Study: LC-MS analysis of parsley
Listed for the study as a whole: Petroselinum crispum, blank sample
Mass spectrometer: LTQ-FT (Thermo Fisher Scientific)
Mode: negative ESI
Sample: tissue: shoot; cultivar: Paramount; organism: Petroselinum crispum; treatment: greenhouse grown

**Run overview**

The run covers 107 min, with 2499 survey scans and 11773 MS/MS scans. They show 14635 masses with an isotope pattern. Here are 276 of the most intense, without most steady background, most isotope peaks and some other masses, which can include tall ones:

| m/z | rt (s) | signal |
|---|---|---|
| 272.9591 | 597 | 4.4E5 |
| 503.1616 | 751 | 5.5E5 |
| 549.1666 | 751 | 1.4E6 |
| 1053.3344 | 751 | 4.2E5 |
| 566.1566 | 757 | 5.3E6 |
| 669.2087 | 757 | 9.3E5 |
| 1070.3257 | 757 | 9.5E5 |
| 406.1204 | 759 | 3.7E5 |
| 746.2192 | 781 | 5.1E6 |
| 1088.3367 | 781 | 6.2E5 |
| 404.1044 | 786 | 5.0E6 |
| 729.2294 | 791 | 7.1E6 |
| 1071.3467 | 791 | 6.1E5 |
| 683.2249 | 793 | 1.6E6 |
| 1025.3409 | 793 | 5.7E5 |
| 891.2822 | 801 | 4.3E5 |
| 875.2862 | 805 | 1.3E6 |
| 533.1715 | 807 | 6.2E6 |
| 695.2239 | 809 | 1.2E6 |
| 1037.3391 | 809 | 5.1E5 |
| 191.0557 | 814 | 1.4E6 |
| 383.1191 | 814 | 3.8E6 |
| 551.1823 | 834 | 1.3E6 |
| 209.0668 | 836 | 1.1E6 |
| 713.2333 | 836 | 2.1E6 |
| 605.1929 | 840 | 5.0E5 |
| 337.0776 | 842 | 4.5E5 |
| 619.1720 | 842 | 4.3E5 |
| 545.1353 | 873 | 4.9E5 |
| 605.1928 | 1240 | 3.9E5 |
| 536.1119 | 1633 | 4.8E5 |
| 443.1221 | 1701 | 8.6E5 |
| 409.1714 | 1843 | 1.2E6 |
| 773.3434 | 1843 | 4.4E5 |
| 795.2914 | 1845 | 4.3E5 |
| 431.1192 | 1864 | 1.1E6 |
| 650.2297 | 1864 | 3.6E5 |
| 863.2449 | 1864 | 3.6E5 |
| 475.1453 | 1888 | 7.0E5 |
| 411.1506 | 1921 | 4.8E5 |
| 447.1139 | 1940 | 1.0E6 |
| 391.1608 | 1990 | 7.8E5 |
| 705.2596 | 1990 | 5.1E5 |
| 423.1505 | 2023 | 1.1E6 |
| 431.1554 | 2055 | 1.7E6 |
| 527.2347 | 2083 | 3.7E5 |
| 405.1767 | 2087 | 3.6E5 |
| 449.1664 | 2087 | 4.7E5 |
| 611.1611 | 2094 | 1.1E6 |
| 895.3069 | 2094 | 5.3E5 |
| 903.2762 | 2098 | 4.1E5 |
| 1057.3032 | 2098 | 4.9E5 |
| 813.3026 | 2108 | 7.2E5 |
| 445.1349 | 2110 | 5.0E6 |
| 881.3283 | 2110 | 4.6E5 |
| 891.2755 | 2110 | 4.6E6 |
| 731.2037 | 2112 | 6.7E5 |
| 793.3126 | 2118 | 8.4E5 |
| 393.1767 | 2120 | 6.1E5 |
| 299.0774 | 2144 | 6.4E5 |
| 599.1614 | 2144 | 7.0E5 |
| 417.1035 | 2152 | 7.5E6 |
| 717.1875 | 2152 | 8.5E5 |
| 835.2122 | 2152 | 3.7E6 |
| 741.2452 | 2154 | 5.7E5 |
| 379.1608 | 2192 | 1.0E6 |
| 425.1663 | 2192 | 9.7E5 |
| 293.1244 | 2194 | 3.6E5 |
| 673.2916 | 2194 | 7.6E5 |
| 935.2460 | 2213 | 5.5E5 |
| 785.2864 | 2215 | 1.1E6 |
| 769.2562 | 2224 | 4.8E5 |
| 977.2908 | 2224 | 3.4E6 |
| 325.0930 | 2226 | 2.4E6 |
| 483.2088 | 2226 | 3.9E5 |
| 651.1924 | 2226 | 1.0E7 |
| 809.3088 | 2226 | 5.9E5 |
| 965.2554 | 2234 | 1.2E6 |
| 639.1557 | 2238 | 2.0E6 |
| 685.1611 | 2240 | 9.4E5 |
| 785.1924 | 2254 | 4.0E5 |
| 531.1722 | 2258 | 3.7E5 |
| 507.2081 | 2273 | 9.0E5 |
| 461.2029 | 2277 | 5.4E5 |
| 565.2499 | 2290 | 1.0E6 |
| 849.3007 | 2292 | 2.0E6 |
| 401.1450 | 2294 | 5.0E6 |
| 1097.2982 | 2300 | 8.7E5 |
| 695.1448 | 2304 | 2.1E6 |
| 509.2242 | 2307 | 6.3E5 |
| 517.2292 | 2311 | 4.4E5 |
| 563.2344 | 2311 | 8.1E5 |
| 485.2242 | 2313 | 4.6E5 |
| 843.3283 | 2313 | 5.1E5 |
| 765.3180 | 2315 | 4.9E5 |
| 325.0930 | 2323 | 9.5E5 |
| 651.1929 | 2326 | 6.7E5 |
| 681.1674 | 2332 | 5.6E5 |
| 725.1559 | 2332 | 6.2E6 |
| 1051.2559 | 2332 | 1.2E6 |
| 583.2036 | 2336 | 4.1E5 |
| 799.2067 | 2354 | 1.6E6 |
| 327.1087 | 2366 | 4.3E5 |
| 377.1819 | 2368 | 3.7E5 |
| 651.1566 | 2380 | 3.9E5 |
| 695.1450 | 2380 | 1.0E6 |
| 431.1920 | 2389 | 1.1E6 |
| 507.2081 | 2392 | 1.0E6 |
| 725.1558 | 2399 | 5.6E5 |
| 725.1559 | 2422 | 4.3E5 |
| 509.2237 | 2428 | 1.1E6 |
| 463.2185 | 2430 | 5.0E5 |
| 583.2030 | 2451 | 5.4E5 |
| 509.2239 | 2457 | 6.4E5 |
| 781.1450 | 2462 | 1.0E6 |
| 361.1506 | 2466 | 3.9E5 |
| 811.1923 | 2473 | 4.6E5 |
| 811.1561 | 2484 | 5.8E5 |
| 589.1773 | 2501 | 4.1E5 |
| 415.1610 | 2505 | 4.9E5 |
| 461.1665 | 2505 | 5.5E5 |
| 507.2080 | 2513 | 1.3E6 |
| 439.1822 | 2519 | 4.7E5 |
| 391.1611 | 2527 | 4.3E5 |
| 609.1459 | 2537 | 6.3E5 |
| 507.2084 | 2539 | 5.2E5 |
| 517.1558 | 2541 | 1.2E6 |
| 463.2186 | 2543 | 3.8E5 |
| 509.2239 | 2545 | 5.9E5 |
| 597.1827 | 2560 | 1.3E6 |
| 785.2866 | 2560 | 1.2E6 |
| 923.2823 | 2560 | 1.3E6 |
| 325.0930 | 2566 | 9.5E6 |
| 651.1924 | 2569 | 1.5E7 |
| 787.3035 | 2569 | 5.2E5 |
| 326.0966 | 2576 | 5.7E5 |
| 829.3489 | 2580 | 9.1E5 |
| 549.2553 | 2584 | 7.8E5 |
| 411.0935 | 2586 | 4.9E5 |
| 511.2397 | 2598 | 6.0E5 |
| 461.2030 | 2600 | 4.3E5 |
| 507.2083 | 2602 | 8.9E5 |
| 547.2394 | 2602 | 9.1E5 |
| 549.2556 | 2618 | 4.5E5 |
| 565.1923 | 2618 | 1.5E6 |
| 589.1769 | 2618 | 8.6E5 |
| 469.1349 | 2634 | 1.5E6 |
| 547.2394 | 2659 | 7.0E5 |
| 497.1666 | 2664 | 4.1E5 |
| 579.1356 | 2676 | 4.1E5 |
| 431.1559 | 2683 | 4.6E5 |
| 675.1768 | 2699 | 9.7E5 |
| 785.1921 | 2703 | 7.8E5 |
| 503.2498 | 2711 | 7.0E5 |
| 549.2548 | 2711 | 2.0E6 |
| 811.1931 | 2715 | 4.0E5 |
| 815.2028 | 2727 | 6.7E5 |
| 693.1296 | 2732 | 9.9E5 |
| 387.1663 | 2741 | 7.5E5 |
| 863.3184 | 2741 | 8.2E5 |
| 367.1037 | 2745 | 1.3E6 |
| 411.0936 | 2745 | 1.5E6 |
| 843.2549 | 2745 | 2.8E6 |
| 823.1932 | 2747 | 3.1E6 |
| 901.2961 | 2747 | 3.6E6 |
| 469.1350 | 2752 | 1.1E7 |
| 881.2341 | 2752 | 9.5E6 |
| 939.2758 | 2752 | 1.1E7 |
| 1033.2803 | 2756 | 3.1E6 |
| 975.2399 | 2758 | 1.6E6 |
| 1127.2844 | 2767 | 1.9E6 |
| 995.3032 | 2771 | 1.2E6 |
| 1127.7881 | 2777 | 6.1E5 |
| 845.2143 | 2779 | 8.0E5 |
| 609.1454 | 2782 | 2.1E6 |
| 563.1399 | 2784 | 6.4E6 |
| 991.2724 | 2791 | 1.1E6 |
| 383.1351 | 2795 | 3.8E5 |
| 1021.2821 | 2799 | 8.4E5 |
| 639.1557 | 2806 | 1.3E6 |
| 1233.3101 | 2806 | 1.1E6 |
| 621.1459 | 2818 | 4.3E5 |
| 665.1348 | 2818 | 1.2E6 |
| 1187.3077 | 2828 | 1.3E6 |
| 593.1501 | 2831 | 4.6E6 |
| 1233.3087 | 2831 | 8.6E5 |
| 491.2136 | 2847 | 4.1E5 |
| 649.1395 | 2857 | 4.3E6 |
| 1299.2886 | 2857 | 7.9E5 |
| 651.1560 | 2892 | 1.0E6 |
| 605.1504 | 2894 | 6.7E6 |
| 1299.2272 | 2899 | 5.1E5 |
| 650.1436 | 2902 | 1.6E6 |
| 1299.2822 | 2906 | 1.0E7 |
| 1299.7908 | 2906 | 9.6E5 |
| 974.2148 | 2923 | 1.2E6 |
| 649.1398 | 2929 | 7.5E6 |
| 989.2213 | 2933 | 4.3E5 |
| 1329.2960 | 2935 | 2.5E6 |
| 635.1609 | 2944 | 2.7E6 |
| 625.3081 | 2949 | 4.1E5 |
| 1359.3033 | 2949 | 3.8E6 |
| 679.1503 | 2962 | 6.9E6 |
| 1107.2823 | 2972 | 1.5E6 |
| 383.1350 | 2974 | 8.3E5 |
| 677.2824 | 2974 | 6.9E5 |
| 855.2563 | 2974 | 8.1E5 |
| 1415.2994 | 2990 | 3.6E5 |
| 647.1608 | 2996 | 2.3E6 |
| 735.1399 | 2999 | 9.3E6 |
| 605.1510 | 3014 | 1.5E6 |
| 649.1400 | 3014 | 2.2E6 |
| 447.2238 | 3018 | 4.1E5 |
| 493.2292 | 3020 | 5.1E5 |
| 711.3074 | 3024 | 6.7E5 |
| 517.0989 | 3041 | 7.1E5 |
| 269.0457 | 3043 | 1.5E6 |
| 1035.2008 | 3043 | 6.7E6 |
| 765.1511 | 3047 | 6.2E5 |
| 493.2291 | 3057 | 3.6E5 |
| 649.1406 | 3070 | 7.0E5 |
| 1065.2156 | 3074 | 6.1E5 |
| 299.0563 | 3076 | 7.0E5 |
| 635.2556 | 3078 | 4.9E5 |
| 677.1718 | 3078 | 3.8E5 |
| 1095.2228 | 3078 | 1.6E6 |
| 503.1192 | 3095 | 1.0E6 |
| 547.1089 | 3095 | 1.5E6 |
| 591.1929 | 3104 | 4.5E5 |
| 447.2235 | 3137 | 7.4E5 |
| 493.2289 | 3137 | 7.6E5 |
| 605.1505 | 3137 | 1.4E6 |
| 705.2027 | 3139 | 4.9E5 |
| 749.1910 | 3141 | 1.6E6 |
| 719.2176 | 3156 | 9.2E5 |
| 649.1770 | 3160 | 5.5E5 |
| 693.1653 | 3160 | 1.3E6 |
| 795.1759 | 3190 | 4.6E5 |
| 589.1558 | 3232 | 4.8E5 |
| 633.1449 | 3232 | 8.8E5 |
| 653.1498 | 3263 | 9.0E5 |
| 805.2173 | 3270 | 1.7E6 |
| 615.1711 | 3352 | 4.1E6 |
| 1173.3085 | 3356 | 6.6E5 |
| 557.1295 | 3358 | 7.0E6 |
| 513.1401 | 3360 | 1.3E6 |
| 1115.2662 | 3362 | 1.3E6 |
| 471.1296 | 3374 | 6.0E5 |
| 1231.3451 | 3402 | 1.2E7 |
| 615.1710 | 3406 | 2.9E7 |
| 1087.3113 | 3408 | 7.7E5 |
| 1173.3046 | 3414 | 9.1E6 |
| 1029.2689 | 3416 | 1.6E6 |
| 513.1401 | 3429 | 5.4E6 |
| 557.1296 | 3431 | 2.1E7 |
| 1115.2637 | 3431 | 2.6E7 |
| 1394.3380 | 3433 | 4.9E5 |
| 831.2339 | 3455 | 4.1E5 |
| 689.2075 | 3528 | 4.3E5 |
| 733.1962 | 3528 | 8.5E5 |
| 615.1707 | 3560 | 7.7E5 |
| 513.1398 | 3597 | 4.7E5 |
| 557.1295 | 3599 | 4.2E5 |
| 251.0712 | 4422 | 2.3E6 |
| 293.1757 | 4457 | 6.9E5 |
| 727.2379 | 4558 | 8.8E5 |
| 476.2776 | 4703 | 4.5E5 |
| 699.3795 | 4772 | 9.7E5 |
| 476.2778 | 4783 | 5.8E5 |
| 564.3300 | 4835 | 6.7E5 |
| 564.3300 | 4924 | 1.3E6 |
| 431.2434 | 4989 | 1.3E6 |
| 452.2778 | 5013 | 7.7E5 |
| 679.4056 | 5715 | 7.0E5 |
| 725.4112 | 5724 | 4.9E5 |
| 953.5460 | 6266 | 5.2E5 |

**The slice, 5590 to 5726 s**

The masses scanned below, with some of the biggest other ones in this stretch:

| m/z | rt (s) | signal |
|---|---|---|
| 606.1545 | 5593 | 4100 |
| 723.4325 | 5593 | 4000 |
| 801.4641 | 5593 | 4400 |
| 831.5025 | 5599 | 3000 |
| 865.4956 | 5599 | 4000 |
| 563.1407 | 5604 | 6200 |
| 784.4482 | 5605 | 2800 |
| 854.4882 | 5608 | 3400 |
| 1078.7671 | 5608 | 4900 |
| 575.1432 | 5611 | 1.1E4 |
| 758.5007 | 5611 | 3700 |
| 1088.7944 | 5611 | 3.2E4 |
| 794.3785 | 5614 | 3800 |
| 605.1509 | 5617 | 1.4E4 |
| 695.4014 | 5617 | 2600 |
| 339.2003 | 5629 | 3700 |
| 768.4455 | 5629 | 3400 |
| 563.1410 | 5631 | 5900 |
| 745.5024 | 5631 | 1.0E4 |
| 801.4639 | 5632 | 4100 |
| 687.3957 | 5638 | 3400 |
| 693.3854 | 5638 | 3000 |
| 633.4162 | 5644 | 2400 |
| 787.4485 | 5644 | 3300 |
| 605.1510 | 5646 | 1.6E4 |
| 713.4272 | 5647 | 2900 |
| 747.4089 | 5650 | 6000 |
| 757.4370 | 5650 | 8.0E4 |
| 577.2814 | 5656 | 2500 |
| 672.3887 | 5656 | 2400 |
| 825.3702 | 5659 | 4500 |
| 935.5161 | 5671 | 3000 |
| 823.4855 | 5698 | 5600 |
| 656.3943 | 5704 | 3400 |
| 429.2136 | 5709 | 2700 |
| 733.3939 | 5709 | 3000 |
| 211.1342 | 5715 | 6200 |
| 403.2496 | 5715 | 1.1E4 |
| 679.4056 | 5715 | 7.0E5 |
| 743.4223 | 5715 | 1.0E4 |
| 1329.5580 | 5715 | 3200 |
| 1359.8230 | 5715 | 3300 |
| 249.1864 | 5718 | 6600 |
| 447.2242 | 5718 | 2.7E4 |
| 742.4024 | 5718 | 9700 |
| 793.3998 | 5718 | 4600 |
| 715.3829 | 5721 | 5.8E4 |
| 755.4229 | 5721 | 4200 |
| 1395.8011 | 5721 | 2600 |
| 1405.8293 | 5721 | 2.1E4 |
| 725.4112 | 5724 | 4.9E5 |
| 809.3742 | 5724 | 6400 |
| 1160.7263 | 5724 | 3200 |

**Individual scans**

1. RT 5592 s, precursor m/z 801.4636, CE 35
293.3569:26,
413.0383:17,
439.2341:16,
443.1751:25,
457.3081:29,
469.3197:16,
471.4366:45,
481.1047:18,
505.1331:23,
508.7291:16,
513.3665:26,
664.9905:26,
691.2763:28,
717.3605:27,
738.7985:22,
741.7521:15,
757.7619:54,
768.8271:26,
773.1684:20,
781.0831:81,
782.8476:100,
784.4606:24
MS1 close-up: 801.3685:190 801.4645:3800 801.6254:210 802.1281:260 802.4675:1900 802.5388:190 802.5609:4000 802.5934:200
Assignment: Ion formula probably C41H69O15-. This scan alone may not settle the call. Much of the strong signal is not assigned to this ion.

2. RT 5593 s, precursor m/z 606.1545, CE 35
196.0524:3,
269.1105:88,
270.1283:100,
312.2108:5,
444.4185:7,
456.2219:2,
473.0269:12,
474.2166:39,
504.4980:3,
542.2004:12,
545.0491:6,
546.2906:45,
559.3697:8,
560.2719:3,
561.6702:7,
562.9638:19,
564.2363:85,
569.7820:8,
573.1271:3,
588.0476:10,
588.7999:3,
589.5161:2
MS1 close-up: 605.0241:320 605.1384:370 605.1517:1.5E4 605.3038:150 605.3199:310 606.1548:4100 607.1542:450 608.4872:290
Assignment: Ion formula probably C28H29O15-. The selected precursor is its M+1 isotope peak.

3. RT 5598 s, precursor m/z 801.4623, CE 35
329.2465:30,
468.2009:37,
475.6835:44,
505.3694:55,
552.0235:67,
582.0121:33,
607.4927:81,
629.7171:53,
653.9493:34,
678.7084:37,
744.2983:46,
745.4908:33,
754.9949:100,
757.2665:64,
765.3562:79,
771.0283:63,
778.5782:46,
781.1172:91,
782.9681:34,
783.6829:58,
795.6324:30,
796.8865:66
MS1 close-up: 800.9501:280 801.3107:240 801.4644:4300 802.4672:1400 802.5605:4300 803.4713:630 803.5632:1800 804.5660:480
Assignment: Ion formula probably C41H69O15-. This scan alone may not settle the call. Much of the strong signal is not assigned to this ion.

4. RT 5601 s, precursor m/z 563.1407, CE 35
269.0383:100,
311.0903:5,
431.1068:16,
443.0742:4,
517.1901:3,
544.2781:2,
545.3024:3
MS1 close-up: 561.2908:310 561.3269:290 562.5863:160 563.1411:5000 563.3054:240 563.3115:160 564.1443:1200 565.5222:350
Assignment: Ion formula C26H27O14-; adduct and structure open. This scan alone may not settle the call.

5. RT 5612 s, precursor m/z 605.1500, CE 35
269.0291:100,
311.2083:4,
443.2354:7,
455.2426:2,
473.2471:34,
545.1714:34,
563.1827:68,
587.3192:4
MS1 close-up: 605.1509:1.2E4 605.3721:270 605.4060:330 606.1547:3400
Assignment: Ion formula probably C28H29O15-. This scan alone may not settle the call.

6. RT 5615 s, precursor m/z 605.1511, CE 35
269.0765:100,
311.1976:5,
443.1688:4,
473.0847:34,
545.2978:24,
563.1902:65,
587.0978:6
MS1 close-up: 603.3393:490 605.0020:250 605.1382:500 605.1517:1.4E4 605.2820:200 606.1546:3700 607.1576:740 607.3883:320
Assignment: Ion formula probably C28H29O15-. Much of the strong signal is not assigned to this ion.

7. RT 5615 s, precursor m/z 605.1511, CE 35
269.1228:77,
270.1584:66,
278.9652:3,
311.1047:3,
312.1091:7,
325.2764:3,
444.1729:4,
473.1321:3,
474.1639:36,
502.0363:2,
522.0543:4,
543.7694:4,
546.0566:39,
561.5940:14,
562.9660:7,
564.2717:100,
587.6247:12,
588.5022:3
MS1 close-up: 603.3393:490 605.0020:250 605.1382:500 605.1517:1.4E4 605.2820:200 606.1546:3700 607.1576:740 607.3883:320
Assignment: Ion formula probably C28H29O15-. This scan alone may not settle the call. Much of the strong signal is not assigned to this ion.

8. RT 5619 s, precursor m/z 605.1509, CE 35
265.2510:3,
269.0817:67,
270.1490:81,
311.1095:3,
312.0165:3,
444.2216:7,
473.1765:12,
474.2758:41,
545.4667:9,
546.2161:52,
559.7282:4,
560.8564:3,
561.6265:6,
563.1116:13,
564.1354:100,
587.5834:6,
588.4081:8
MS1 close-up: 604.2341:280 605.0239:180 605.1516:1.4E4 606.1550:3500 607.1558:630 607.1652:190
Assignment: Ion formula probably C28H29O15-. Much of the strong signal is not assigned to this ion.

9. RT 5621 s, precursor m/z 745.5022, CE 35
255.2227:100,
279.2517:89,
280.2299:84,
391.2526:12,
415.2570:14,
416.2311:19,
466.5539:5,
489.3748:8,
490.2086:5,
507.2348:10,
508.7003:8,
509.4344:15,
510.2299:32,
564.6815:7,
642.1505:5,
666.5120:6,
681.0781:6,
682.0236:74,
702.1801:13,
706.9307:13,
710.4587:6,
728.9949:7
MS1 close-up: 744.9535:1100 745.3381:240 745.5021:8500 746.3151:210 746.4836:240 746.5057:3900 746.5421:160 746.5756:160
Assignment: Ion formula probably C40H74O10P-. This ion alone may not settle the call.

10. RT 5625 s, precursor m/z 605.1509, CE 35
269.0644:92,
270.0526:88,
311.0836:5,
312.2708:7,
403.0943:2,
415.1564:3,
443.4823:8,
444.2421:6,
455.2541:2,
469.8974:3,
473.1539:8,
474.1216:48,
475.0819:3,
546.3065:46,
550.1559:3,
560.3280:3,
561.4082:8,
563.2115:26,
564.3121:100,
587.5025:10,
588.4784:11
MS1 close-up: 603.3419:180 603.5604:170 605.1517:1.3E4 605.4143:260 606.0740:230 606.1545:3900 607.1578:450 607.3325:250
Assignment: Ion formula probably C28H29O15-. Much of the strong signal is not assigned to this ion.

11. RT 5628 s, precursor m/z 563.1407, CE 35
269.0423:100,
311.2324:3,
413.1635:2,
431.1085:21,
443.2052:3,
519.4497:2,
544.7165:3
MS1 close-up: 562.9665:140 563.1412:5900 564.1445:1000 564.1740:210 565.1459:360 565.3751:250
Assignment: Ion formula probably C26H27O14-. This scan alone may not settle the call.

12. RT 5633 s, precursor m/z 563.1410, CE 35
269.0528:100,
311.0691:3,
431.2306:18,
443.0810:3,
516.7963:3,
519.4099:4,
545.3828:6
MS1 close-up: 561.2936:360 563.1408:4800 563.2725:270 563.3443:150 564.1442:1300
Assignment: Ion formula probably C26H27O14-. This scan alone may not settle the call.

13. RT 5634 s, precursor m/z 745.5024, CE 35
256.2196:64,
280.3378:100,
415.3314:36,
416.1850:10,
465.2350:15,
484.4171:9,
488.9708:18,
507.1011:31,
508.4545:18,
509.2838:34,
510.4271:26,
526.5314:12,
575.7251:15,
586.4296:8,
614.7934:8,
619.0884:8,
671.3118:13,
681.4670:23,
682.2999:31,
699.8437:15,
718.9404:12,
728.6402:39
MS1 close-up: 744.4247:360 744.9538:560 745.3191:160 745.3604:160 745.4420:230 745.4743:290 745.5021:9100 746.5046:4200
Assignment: Ion formula probably C40H74O10P-. Much of the strong signal is not assigned to this ion.

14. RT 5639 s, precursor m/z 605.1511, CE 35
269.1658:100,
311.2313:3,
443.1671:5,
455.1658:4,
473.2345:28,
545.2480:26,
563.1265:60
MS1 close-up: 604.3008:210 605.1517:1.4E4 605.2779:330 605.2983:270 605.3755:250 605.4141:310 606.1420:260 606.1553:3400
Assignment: Ion formula probably C28H29O15-. This scan alone may not settle the call. Much of the strong signal is not assigned to this ion.

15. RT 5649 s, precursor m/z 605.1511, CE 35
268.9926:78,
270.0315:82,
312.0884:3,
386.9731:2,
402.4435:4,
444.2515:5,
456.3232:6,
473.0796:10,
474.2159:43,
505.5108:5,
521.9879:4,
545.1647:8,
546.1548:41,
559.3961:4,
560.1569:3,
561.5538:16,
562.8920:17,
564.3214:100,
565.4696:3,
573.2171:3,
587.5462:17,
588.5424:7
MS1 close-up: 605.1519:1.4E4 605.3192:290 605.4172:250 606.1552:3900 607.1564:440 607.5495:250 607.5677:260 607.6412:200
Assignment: Ion formula probably C28H29O15-. Much of the strong signal is not assigned to this ion.

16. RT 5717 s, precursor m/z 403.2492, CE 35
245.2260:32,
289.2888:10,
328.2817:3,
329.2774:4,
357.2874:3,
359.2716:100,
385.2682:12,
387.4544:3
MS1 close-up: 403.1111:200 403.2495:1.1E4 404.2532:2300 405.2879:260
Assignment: Ion formula probably C24H35O5-. This scan alone may not settle the call. Much of the strong signal is not assigned to this ion.

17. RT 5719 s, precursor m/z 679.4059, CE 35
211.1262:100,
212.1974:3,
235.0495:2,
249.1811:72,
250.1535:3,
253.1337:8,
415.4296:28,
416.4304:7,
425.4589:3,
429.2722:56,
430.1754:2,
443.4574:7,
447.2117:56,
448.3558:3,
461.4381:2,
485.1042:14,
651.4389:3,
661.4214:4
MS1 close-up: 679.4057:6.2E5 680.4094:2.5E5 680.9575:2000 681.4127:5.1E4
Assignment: Ion formula probably C37H59O11-. This scan alone may not settle the call. Much of the strong signal is not assigned to this ion.

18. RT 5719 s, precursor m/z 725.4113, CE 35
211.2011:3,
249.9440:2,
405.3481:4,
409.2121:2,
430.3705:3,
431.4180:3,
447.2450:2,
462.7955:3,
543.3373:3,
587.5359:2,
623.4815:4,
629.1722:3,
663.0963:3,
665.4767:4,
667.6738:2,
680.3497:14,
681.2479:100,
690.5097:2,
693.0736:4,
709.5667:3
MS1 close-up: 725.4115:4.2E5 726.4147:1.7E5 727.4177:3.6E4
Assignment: Ion formula probably C38H61O13-. This scan alone may not settle the call. Much of the strong signal is not assigned to this ion.

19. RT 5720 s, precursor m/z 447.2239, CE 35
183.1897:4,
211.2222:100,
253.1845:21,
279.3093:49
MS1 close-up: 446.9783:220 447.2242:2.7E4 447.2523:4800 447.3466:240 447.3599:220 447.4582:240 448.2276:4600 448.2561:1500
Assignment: Ion formula probably C21H35O10-. Much of the strong signal is not assigned to this ion.

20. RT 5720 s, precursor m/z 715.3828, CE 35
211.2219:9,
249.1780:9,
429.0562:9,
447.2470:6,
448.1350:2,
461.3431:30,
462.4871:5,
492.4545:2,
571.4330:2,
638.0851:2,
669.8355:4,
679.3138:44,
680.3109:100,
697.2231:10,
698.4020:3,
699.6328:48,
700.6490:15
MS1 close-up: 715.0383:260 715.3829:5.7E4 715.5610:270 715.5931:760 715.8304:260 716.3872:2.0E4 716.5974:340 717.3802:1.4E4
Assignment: Comes out with scan 17, and the two masses fit one molecule, C37H60O11, as [M-H]- there and [M+Cl]- here. That would make the ion C37H60ClO11-.

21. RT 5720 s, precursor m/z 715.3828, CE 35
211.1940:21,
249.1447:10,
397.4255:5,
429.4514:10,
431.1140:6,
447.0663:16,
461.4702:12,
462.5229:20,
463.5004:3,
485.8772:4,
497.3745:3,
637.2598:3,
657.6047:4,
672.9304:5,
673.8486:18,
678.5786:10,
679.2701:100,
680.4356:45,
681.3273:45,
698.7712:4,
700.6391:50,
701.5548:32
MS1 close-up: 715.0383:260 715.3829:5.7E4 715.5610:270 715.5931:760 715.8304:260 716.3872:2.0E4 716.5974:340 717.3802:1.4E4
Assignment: Comes out with scan 17, and the two masses fit one molecule, C37H60O11, as [M-H]- there and [M+Cl]- here. So this ion is probably C37H60ClO11-.

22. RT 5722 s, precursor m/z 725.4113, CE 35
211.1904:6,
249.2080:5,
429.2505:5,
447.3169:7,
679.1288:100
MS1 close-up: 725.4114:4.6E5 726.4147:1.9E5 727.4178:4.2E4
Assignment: Ion formula probably C38H61O13-. Much of the strong signal is not assigned to this ion.

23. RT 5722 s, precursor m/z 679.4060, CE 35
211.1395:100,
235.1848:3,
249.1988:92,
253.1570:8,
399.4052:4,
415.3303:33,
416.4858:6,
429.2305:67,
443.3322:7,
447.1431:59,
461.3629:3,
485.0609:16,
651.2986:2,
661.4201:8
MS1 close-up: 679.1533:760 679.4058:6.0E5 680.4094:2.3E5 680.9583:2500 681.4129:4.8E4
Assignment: Ion formula probably C37H59O11-. This scan alone may not settle the call. Much of the strong signal is not assigned to this ion.

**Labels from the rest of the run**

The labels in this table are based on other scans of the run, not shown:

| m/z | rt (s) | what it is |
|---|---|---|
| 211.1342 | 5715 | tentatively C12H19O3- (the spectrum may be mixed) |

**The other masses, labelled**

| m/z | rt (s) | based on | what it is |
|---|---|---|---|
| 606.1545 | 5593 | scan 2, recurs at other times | perhaps an isotope peak of C28H29O15- (perhaps background, or a peak's tail) |
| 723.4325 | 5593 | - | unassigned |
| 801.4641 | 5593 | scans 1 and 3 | tentatively C41H69O15- (the spectrum may be mixed) |
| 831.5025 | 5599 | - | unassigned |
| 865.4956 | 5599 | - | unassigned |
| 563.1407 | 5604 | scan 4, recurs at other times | probably C26H27O14- (perhaps background, or a peak's tail) |
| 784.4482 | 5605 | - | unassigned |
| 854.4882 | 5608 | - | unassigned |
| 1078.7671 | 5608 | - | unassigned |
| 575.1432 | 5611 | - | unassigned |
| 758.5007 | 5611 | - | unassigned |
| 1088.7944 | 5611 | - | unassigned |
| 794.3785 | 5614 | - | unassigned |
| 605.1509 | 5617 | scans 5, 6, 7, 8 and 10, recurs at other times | tentatively C28H29O15- (perhaps background, or a peak's tail) |
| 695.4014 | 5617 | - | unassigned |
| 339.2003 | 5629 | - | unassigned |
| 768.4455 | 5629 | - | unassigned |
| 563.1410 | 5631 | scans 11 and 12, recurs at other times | tentatively C26H27O14- (perhaps background, or a peak's tail) |
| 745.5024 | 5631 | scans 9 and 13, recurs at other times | tentatively C40H74O10P- (perhaps background, or a peak's tail) |
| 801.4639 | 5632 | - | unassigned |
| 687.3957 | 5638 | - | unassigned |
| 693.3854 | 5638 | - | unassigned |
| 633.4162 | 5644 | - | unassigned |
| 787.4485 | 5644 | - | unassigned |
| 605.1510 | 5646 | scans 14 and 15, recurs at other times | tentatively C28H29O15- (the spectrum may be mixed) (perhaps background, or a peak's tail) |
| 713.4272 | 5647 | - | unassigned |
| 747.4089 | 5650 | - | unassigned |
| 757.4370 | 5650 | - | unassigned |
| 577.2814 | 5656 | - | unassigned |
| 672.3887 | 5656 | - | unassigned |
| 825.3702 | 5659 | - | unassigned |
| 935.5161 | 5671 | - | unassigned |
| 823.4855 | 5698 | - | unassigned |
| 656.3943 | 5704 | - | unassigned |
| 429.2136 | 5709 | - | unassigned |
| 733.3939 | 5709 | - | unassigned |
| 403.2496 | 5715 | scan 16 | tentatively C24H35O5- (the spectrum may be mixed) |
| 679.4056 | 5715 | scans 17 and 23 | tentatively C37H59O11- (the spectrum may be mixed), which with 715.3829, 742.4024, 793.3998 and 1359.8230 fits [M-H]- of C37H60O11 |
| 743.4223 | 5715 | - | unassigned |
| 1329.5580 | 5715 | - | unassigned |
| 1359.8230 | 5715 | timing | probably [2M-H]- of the molecule that gives 679.4056 (tentatively C37H60O11) |
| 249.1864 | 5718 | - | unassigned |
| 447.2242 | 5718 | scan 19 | tentatively C21H35O10- (the spectrum may be mixed) |
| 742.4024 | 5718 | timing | probably [M+NO3]- of the molecule that gives 679.4056 (tentatively C37H60O11) |
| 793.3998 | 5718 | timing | probably [M+CF3COO]- of the molecule that gives 679.4056 (tentatively C37H60O11) |
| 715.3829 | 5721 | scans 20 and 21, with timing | probably [M+Cl]- of the molecule that gives 679.4056 (tentatively C37H60O11) |
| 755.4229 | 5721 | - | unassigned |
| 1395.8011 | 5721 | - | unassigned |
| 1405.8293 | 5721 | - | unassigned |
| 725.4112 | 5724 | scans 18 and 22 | tentatively C38H61O13- (the spectrum may be mixed) |
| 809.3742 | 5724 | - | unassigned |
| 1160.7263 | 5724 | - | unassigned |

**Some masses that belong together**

- At 5715 s, 5 masses probably come from one molecule, C37H60O11: 679.4056 [M-H]-, 715.3829 [M+Cl]-, 742.4024 [M+NO3]-, 793.3998 [M+CF3COO]- and 1359.8230 [2M-H]-.